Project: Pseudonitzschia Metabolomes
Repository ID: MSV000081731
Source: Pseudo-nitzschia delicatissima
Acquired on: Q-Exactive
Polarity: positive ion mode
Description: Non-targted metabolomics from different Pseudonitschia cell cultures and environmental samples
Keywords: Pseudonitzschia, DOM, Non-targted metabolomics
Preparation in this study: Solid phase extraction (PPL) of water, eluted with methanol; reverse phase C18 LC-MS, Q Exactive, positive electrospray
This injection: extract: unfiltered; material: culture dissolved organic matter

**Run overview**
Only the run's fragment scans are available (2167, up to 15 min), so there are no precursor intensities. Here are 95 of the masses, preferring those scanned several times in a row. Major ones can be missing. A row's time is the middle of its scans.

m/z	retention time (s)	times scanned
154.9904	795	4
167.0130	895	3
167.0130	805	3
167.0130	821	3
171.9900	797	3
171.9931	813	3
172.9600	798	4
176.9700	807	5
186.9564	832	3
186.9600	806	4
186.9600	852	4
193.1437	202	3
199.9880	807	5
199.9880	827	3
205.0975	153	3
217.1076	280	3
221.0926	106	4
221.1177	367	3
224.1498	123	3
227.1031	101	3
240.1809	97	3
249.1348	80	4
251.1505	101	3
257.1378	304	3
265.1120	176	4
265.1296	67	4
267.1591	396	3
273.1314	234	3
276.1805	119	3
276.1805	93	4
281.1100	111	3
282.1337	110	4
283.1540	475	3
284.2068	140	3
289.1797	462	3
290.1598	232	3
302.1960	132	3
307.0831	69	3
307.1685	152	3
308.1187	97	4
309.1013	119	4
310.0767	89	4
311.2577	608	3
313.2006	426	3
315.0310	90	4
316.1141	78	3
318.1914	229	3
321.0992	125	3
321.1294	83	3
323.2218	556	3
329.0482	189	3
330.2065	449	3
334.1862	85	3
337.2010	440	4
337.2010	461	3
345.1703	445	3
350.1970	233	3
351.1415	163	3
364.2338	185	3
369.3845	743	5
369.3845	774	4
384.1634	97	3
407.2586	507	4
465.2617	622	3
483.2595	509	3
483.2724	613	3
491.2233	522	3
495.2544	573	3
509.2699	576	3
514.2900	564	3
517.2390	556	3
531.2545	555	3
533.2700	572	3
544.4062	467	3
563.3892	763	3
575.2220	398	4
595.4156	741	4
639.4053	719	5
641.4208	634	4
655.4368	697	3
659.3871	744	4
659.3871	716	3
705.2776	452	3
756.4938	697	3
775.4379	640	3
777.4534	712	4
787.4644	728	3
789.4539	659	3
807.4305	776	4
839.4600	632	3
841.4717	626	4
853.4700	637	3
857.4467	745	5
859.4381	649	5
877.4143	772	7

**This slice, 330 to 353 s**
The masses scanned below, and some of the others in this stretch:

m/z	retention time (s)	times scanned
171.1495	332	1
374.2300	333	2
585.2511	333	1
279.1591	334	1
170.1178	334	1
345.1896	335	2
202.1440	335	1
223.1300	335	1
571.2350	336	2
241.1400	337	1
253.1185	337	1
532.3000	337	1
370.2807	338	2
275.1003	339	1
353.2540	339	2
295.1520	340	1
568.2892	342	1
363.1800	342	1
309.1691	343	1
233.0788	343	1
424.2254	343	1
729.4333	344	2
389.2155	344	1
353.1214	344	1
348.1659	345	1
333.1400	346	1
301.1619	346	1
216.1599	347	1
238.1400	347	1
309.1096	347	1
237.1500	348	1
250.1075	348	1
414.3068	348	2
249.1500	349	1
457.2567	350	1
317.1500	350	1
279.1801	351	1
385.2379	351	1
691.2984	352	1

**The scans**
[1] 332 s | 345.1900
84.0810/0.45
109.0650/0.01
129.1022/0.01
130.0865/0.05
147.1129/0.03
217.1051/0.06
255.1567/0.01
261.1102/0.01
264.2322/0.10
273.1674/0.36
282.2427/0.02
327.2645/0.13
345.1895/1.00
By mass alone: 147.1129 C6H15N2O2+, 130.0865 C6H12NO2+, 84.0810 C5H10N+.

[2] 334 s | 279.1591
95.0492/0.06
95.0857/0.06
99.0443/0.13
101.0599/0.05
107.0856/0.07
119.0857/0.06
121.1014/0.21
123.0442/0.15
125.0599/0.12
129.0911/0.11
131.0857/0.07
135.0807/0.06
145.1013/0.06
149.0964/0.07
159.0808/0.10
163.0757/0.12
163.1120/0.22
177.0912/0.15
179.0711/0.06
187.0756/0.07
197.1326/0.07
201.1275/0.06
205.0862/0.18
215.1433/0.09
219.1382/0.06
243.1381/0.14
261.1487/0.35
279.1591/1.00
The ion is C16H23O4+. Estimated probability 0.99.
Fragment ions:
  279.1591 C16H23O4+ precursor
  261.1487 C16H21O3+ (loss of H2O)
  243.1381 C16H19O2+ (loss of 2 H2O)
  219.1382 C14H19O2+ (loss of C2H4O2)
  215.1433 C15H19O+ (loss of CH2O2 + H2O)
  205.0862 C12H13O3+ (loss of C4H10O)
  201.1275 C14H17O+ (loss of C2H6O3)
  197.1326 C15H17+
  179.0711 C10H11O3+
  177.0912 C11H13O2+
  163.1120 C11H15O+
  163.0757 C10H11O2+
  159.0808 C11H11O+
  149.0964 C10H13O+
  145.1013 C11H13+
  135.0807 C9H11O+
  131.0857 C10H11+
  129.0911 C7H13O2+
  125.0599 C7H9O2+
  123.0442 C7H7O2+
  121.1014 C9H13+
  119.0857 C9H11+
  107.0856 C8H11+
  101.0599 C5H9O2+
  99.0443 C5H7O2+
  95.0857 C7H11+
  95.0492 C6H7O+

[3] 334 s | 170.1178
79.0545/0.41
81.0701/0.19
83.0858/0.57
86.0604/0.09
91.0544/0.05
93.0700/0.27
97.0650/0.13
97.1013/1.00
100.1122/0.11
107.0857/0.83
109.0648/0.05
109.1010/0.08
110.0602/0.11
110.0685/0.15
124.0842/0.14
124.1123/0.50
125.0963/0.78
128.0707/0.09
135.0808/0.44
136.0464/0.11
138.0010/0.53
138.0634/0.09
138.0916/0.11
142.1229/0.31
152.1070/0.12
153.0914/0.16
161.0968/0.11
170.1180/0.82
The ion is C9H16NO2+. May be an in-source fragment. Estimated probability 1.00.
Fragment ions:
  170.1180 C9H16NO2+ precursor
  153.0914 C9H13O2+ (loss of NH3)
  152.1070 C9H14NO+ (loss of H2O)
  142.1229 C8H16NO+ (loss of CO)
  138.0916 C8H12NO+ (loss of CH4O)
  135.0808 C9H11O+ (loss of H2O + NH3)
  128.0707 C6H10NO2+ (loss of C3H6)
  125.0963 C8H13O+ (loss of CH3NO)
  124.1123 C8H14N+ (loss of CH2O2)
  110.0602 C6H8NO+ (loss of C3H8O)
  109.1010 C8H13+ (loss of CH3NO2)
  109.0648 C7H9O+ (loss of C2H7NO)
  107.0857 C8H11+ (loss of CH5NO2)
  100.1122 C6H14N+ (loss of C3H2O2)
  97.1013 C7H13+ (loss of C2H3NO2)
  97.0650 C6H9O+ (loss of C3H7NO)
  93.0700 C7H9+ (loss of C2H7NO2)
  91.0544 C7H7+
  86.0604 C4H8NO+ (loss of C5H8O)
  83.0858 C6H11+ (loss of C3H5NO2)
  81.0701 C6H9+ (loss of C3H7NO2)
  79.0545 C6H7+ (loss of C3H9NO2)

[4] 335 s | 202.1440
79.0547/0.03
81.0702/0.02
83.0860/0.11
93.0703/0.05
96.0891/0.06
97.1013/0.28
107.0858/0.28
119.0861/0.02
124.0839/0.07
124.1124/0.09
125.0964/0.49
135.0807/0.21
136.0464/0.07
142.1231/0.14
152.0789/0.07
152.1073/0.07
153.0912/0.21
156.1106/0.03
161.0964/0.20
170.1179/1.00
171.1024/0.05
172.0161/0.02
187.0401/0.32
Likely formula C10H19NO3 ([M+H]+, ion C10H20NO3+). Estimated probability 0.96. Class: Fatty Acyls.
Chance of each structure for C10H19NO3 [M+H]+:
  0.42 methyl 9-amino-9-oxononanoate, COC(=O)CCCCCCCC(N)=O
  0.03 10-amino-10-oxodecanoic acid, NC(=O)CCCCCCCCC(=O)O
  0.03 8-amino-3,6-dimethyl-8-oxooctanoic acid, CC(CCC(C)CC(=O)O)CC(N)=O
  0.52 other
Fragment ions:
  171.1024 C9H15O3+ (loss of CH5N)
  170.1179 C9H16NO2+ (loss of CH4O)
  153.0912 C9H13O2+
  152.1073 C9H14NO+
  142.1231 C8H16NO+ (loss of C2H4O2)
  135.0807 C9H11O+
  125.0964 C8H13O+ (loss of C2H7NO2)
  124.1124 C8H14N+ (loss of C2H6O3)
  107.0858 C8H11+
  97.1013 C7H13+
  93.0703 C7H9+
  83.0860 C6H11+

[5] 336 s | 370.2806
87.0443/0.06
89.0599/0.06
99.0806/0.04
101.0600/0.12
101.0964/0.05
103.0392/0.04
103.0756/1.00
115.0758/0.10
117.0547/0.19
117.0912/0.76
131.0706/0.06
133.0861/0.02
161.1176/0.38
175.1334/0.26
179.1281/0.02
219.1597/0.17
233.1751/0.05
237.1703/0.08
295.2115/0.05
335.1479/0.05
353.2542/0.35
Likely formula C17H36O7 ([M+NH4]+, ion C17H40NO7+). Estimated probability 0.97. Class: Organooxygen compounds.
Chance of each structure for C17H36O7 [M+NH4]+:
  0.07 CC(O)COC(C)COC(C)COC(C)COC(C)COCCO (in silico)
  0.03 OCCCOCCCOCCCOCCCOCCOCCCO (in silico)
  0.90 other
Fragment ions:
  353.2542 C17H37O7+ (loss of NH3)
  295.2115 C14H31O6+ (loss of C3H9NO)
  237.1703 C11H25O5+
  175.1334 C9H19O3+
  161.1176 C8H17O3+
  131.0706 C6H11O3+
  117.0912 C6H13O2+
  117.0547 C5H9O3+
  115.0758 C6H11O2+
  103.0756 C5H11O2+
  101.0964 C6H13O+
  101.0600 C5H9O2+
  99.0806 C6H11O+
  89.0599 C4H9O2+
  87.0443 C4H7O2+

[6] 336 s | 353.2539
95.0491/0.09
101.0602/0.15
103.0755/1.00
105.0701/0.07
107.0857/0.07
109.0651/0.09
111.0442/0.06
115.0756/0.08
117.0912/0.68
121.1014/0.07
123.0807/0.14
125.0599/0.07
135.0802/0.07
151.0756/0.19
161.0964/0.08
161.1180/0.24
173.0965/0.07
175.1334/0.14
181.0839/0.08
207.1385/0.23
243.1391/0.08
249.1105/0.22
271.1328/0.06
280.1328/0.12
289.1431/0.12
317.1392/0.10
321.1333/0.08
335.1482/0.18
Comes out with scan 5, and the two masses fit one molecule, C17H36O7, as [M+NH4]+ there and [M+H]+ here. So this ion is probably C17H37O7+.
Fragment ions:
  175.1334 C9H19O3+
  173.0965 C12H13O+
  161.1180 C8H17O3+
  161.0964 C11H13O+
  151.0756 C9H11O2+
  135.0802 C9H11O+
  125.0599 C7H9O2+
  123.0807 C8H11O+
  121.1014 C9H13+
  117.0912 C6H13O2+
  115.0756 C6H11O2+
  111.0442 C6H7O2+
  109.0651 C7H9O+
  107.0857 C8H11+
  105.0701 C8H9+
  103.0755 C5H11O2+
  101.0602 C5H9O2+
  95.0491 C6H7O+

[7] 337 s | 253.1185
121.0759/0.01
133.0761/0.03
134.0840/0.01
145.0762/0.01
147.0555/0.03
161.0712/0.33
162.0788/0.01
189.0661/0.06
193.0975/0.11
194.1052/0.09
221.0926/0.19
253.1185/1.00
Likely formula C12H16N2O4 ([M+H]+, ion C12H17N2O4+). Estimated probability 0.99.
Chance of each structure for C12H16N2O4 [M+H]+:
  0.11 methyl 3-[5-(3-methoxy-3-oxopropyl)pyrazin-2-yl]propanoate, COC(=O)CCc1cnc(CCC(=O)OC)cn1
  0.89 other
Fragment ions:
  253.1185 C12H17N2O4+ precursor
  221.0926 C11H13N2O3+ (loss of CH4O)
  194.1052 C10H14N2O2+•
  193.0975 C10H13N2O2+ (loss of C2H4O2)
  189.0661 C10H9N2O2+
  161.0712 C9H9N2O+ (loss of C3H8O3)
  147.0555 C8H7N2O+
  133.0761 C8H9N2+

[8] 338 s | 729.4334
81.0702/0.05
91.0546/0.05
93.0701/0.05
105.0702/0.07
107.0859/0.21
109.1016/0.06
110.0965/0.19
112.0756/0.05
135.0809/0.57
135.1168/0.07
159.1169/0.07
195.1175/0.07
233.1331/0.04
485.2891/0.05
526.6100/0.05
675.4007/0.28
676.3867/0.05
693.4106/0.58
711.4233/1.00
Likely formula C40H60N2O10 ([M+H]+, ion C40H61N2O10+). A better scan would help confirm this. Estimated probability 0.71.
Fragment ions:
  711.4233 C40H59N2O9+ (loss of H2O)
  693.4106 C40H57N2O8+ (loss of 2 H2O)
  676.3867 C40H54NO8+ (loss of 2 H2O + NH3)
  675.4007 C40H55N2O7+ (loss of 3 H2O)
  485.2891 C29H41O6+
  233.1331 C18H17+
  195.1175 C15H15+
  159.1169 C12H15+
  135.1168 C10H15+
  135.0809 C9H11O+
  112.0756 C6H10NO+
  110.0965 C7H12N+
  109.1016 C8H13+
  107.0859 C8H11+
  105.0702 C8H9+
  93.0701 C7H9+
  91.0546 C7H7+
  81.0702 C6H9+

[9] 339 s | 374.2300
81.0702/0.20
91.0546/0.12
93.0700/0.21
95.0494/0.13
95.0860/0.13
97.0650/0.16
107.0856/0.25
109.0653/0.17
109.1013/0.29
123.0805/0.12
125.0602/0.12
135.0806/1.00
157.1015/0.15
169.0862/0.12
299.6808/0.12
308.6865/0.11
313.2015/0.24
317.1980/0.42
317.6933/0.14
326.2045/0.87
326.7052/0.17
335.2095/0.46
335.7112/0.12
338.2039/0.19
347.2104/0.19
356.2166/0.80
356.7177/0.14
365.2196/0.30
By mass alone: 157.1015 C12H13+, 135.0806 C9H11O+, 125.0602 C7H9O2+, 123.0805 C8H11O+, 109.1013 C8H13+, 109.0653 C7H9O+, 107.0856 C8H11+, 97.0650 C6H9O+, 95.0860 C7H11+, 95.0494 C6H7O+, 93.0700 C7H9+, 91.0546 C7H7+, 81.0702 C6H9+.

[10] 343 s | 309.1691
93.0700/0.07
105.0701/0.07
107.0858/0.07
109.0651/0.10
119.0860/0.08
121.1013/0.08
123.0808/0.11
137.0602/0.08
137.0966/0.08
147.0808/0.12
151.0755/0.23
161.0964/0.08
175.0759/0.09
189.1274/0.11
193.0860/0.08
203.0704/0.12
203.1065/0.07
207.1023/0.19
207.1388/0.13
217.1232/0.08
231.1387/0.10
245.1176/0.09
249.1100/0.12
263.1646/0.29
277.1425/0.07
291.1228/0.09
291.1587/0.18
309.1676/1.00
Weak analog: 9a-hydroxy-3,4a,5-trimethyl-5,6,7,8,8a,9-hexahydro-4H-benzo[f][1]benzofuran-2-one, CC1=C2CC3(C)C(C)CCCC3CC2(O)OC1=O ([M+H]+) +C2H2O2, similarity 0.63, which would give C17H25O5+. Ranked ion formulas (unconfirmed): C17H25O5+, score 0.90. Under C17H25O5+: fragment formulas: 291.1587 C17H23O4+, 263.1646 C16H23O3+, 245.1176 C15H17O3+, 231.1387 C15H19O2+, 217.1232 C14H17O2+, 207.1388 C13H19O2+, 207.1023 C12H15O3+, 203.1065 C13H15O2+, 193.0860 C11H13O3+, 189.1274 C13H17O+, 175.0759 C11H11O2+, 161.0964 C11H13O+, 151.0755 C9H11O2+, 147.0808 C10H11O+, 137.0966 C9H13O+, 137.0602 C8H9O2+, 123.0808 C8H11O+, 121.1013 C9H13+, 119.0860 C9H11+, 109.0651 C7H9O+, 107.0858 C8H11+, 105.0701 C8H9+, 93.0700 C7H9+. Mass differences fit H2O to 291.1587, CH4O to 277.1425, CH2O2 to 263.1646.

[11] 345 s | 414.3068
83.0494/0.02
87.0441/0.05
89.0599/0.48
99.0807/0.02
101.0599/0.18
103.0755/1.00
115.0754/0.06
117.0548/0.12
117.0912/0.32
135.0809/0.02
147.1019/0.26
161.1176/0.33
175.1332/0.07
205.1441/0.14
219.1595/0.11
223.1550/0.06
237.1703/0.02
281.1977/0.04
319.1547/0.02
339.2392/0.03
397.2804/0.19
Likely formula C19H40O8 ([M+NH4]+, ion C19H44NO8+). Estimated probability 0.93. Class: Organooxygen compounds.
Fragment ions:
  397.2804 C19H41O8+ (loss of NH3)
  223.1550 C10H23O5+
  219.1595 C11H23O4+
  205.1441 C10H21O4+
  175.1332 C9H19O3+
  161.1176 C8H17O3+
  147.1019 C7H15O3+
  117.0912 C6H13O2+
  117.0548 C5H9O3+
  115.0754 C6H11O2+
  103.0755 C5H11O2+
  101.0599 C5H9O2+
  89.0599 C4H9O2+
  87.0441 C4H7O2+

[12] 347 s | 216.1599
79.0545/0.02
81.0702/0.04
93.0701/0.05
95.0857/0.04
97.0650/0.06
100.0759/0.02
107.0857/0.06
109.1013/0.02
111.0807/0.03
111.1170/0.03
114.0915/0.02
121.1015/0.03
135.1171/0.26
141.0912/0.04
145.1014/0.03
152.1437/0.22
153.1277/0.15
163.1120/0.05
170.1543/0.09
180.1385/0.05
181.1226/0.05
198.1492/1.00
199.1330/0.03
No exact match. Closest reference: a known compound, CCCC(C)CC(CN)CC(=O)O ([M+H]+ 188.1645), shifted by +27.9949 (+CO). Ion C11H22NO3+, neutral C11H21NO3. The link is tentative.
Fragment ions:
  199.1330 C11H19O3+ (loss of NH3)
  198.1492 C11H20NO2+ (loss of H2O)
  181.1226 C11H17O2+ (loss of H2O + NH3)
  180.1385 C11H18NO+ (loss of 2 H2O)
  170.1543 C10H20NO+ (loss of CH2O2)
  163.1120 C11H15O+ (loss of 2 H2O + NH3)
  153.1277 C10H17O+ (loss of CH5NO2)
  152.1437 C10H18N+ (loss of CH2O2 + H2O)
  135.1171 C10H15+
  111.1170 C8H15+
  111.0807 C7H11O+
  109.1013 C8H13+
  107.0857 C8H11+
  100.0759 C5H10NO+
  97.0650 C6H9O+
  95.0857 C7H11+
  93.0701 C7H9+
  81.0702 C6H9+
  79.0545 C6H7+

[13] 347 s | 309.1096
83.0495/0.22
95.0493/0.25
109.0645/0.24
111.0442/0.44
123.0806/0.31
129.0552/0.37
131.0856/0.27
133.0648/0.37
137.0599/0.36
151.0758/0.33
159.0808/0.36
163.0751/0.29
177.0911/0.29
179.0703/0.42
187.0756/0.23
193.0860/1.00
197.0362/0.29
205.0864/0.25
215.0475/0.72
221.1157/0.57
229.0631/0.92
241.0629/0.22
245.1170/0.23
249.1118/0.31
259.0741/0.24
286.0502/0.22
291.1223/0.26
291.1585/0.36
Ranked ion formulas (unconfirmed): C12H22O7P+, score 0.18. By mass alone: 151.0758 C9H11O2+, 131.0856 C10H11+, 129.0552 C6H9O3+, 123.0806 C8H11O+, 111.0442 C6H7O2+, 95.0493 C6H7O+, 83.0495 C5H7O+.

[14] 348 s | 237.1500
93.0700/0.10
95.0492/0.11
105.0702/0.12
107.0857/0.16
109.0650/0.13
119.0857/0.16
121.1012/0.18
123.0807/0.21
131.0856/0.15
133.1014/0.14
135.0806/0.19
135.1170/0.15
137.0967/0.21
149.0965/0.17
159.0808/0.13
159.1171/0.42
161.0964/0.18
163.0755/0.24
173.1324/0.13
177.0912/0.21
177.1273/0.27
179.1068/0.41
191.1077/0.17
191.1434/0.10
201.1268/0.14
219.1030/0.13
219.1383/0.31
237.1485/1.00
Likely formula C14H20O3 ([M+H]+, ion C14H21O3+). Estimated probability 0.85.
Chance of each structure for C14H20O3 [M+H]+:
  0.39 CC(=O)C=C(C)C12OOC(C=C1C)CC2(C)C
  0.07 CC(=O)C=C(C)C12OC1(C)C1OC1CC2(C)C
  0.05 CC(=O)C=CC12OC1(C)C1(CCC2(C)C)CO1
  0.49 other
Fragment ions:
  237.1485 C14H21O3+ precursor
  219.1383 C14H19O2+ (loss of H2O)
  201.1268 C14H17O+ (loss of 2 H2O)
  191.1434 C13H19O+ (loss of CH2O2)
  191.1077 C12H15O2+ (loss of C2H6O)
  179.1068 C11H15O2+ (loss of C3H6O)
  177.1273 C12H17O+ (loss of C2H4O2)
  177.0912 C11H13O2+ (loss of C3H8O)
  173.1324 C13H17+ (loss of CH2O2 + H2O)
  163.0755 C10H11O2+ (loss of C4H10O)
  161.0964 C11H13O+ (loss of C3H8O2)
  159.1171 C12H15+ (loss of C2H6O3)
  159.0808 C11H11O+
  149.0965 C10H13O+ (loss of C4H8O2)
  137.0967 C9H13O+
  135.1170 C10H15+
  135.0806 C9H11O+
  133.1014 C10H13+
  131.0856 C10H11+
  123.0807 C8H11O+
  121.1012 C9H13+
  119.0857 C9H11+
  109.0650 C7H9O+
  107.0857 C8H11+
  105.0702 C8H9+
  95.0492 C6H7O+
  93.0700 C7H9+

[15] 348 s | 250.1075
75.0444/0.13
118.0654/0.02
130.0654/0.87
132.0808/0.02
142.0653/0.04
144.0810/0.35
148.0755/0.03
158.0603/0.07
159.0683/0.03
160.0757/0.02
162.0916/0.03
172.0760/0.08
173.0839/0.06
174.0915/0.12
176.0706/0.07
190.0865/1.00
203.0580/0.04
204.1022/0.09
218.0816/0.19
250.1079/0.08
Likely formula C13H15NO4 ([M+H]+, ion C13H16NO4+). Estimated probability 0.87. Class: Indoles and derivatives.
Fragment ions:
  250.1079 C13H16NO4+ precursor
  218.0816 C12H12NO3+ (loss of CH4O)
  204.1022 C12H14NO2+ (loss of CH2O2)
  190.0865 C11H12NO2+ (loss of C2H4O2)
  176.0706 C10H10NO2+ (loss of C3H6O2)
  174.0915 C11H12NO+ (loss of C2H4O3)
  172.0760 C11H10NO+ (loss of C2H6O3)
  158.0603 C10H8NO+ (loss of C3H8O3)
  144.0810 C10H10N+
  130.0654 C9H8N+
  75.0444 C3H7O2+

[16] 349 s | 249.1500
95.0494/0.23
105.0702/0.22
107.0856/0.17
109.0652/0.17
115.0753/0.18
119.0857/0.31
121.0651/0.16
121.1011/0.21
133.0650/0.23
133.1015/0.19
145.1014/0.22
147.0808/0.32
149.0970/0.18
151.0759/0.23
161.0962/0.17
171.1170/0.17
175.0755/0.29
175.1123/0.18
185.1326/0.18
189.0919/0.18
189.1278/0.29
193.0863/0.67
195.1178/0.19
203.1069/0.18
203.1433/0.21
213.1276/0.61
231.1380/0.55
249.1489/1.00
Likely formula C15H20O3 ([M+H]+, ion C15H21O3+). Estimated probability 0.87.
Fragment ions:
  249.1489 C15H21O3+ precursor
  231.1380 C15H19O2+ (loss of H2O)
  213.1276 C15H17O+ (loss of 2 H2O)
  203.1433 C14H19O+ (loss of CH2O2)
  203.1069 C13H15O2+ (loss of C2H6O)
  195.1178 C15H15+ (loss of 3 H2O)
  193.0863 C11H13O3+ (loss of C4H8)
  189.1278 C13H17O+ (loss of C2H4O2)
  189.0919 C12H13O2+ (loss of C3H8O)
  185.1326 C14H17+ (loss of CH2O2 + H2O)
  175.1123 C12H15O+ (loss of C3H6O2)
  175.0755 C11H11O2+ (loss of C4H10O)
  171.1170 C13H15+ (loss of C2H6O3)
  161.0962 C11H13O+ (loss of C4H8O2)
  151.0759 C9H11O2+ (loss of C6H10O)
  149.0970 C10H13O+
  147.0808 C10H11O+
  145.1014 C11H13+
  133.1015 C10H13+
  133.0650 C9H9O+
  121.1011 C9H13+
  121.0651 C8H9O+
  119.0857 C9H11+
  115.0753 C6H11O2+
  109.0652 C7H9O+
  107.0856 C8H11+
  105.0702 C8H9+
  95.0494 C6H7O+

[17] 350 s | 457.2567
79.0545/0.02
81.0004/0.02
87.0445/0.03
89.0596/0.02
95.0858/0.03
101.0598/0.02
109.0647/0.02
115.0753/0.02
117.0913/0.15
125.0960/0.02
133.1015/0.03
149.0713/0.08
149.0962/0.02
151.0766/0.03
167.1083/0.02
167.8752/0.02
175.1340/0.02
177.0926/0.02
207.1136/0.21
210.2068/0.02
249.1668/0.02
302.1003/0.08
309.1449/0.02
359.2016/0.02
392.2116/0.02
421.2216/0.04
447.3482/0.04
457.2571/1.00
Ion formula probably C25H38NaO6+. Another ion of the same compound would help confirm this.

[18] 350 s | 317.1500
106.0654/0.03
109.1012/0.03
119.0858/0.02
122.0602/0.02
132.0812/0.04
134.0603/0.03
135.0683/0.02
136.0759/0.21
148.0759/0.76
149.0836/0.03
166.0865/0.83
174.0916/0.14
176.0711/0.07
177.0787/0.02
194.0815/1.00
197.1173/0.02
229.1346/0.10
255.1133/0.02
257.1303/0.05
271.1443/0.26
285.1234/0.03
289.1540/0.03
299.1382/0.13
Likely formula C17H20N2O4 ([M+H]+, ion C17H21N2O4+). Estimated probability 0.85.
Chance of each structure for C17H20N2O4 [M+H]+:
  0.13 Cc1c(C=O)[nH]c(Cc2[nH]c(C=O)c(C)c2CCC(=O)O)c1C (in silico)
  0.03 Cc1c(C=O)[nH]c(Cc2[nH]c(C=O)c(CCC(=O)O)c2C)c1C (in silico)
  0.84 other
Fragment ions:
  271.1443 C16H19N2O2+ (loss of CH2O2)
  229.1346 C14H17N2O+ (loss of C3H4O3)
  194.0815 C10H12NO3+
  176.0711 C10H10NO2+
  174.0916 C11H12NO+
  166.0865 C9H12NO2+
  148.0759 C9H10NO+
  136.0759 C8H10NO+

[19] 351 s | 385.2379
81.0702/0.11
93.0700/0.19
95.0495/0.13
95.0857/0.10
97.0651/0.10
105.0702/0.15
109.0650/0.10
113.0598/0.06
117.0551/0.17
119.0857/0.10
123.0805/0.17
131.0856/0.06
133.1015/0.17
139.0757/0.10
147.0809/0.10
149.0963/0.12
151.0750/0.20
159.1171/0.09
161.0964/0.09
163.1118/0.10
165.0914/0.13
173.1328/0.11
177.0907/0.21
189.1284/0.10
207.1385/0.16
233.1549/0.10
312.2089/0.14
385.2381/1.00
The ion is C24H33O4+. Estimated probability 0.97.
Fragment ions:
  385.2381 C24H33O4+ precursor
  312.2089 C21H28O2+•
  233.1549 C15H21O2+
  207.1385 C13H19O2+
  189.1284 C13H17O+
  177.0907 C11H13O2+
  173.1328 C13H17+
  165.0914 C10H13O2+
  163.1118 C11H15O+
  161.0964 C11H13O+
  159.1171 C12H15+
  151.0750 C9H11O2+
  149.0963 C10H13O+
  147.0809 C10H11O+
  139.0757 C8H11O2+
  133.1015 C10H13+
  131.0856 C10H11+
  123.0805 C8H11O+
  119.0857 C9H11+
  117.0551 C5H9O3+
  113.0598 C6H9O2+
  109.0650 C7H9O+
  105.0702 C8H9+
  97.0651 C6H9O+
  95.0857 C7H11+
  95.0495 C6H7O+
  93.0700 C7H9+
  81.0702 C6H9+

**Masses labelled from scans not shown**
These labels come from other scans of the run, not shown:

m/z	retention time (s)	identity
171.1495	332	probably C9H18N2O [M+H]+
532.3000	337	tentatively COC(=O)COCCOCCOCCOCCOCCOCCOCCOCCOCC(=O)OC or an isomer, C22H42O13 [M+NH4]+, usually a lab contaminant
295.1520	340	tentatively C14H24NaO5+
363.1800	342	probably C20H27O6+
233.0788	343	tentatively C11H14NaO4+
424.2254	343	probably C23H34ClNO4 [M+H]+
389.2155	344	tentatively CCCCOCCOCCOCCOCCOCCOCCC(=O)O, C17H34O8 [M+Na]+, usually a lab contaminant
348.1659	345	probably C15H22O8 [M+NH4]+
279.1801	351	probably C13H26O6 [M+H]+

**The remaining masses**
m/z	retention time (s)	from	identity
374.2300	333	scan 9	not assigned
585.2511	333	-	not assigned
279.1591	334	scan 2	C16H23O4+
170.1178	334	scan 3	C9H16NO2+
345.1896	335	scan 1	not assigned
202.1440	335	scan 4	probably C10H19NO3 [M+H]+
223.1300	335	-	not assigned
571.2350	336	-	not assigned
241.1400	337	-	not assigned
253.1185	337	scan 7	probably C12H16N2O4 [M+H]+
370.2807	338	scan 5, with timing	probably [M+NH4]+ of the molecule that gives 353.2540 (C17H36O7)
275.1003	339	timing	probably [M+Na]+ of the molecule that gives 253.1185 (C12H16N2O4)
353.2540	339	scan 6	probably C17H36O7 [M+H]+
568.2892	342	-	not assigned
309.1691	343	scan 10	not assigned
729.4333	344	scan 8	probably C40H60N2O10 [M+H]+
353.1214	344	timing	probably [M+Na]+ of the molecule that gives 348.1659 (C15H22O8)
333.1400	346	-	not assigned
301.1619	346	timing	probably [M+Na]+ of the molecule that gives 279.1801 (C13H26O6)
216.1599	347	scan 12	probably C11H21NO3 [M+H]+
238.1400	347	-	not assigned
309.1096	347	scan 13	not assigned
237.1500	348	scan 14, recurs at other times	probably C14H20O3 [M+H]+ (perhaps background, or a peak's tail)
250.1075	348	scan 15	probably C13H15NO4 [M+H]+
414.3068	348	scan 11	probably C19H40O8 [M+NH4]+
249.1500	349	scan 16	probably C15H20O3 [M+H]+
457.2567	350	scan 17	tentatively C25H38NaO6+
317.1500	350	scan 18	probably C17H20N2O4 [M+H]+
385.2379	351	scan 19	C24H33O4+
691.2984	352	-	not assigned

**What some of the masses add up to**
- At 337 s, 2 masses probably come from one molecule, C12H16N2O4: 253.1185 [M+H]+ and 275.1003 [M+Na]+.
- At 339 s, 2 masses probably come from one molecule, C17H36O7: 353.2540 [M+H]+ and 370.2807 [M+NH4]+.
- At 345 s, 2 masses probably come from one molecule, C15H22O8: 348.1659 [M+NH4]+ and 353.1214 [M+Na]+.
- At 351 s, 2 masses probably come from one molecule, C13H26O6: 279.1801 [M+H]+ and 301.1619 [M+Na]+.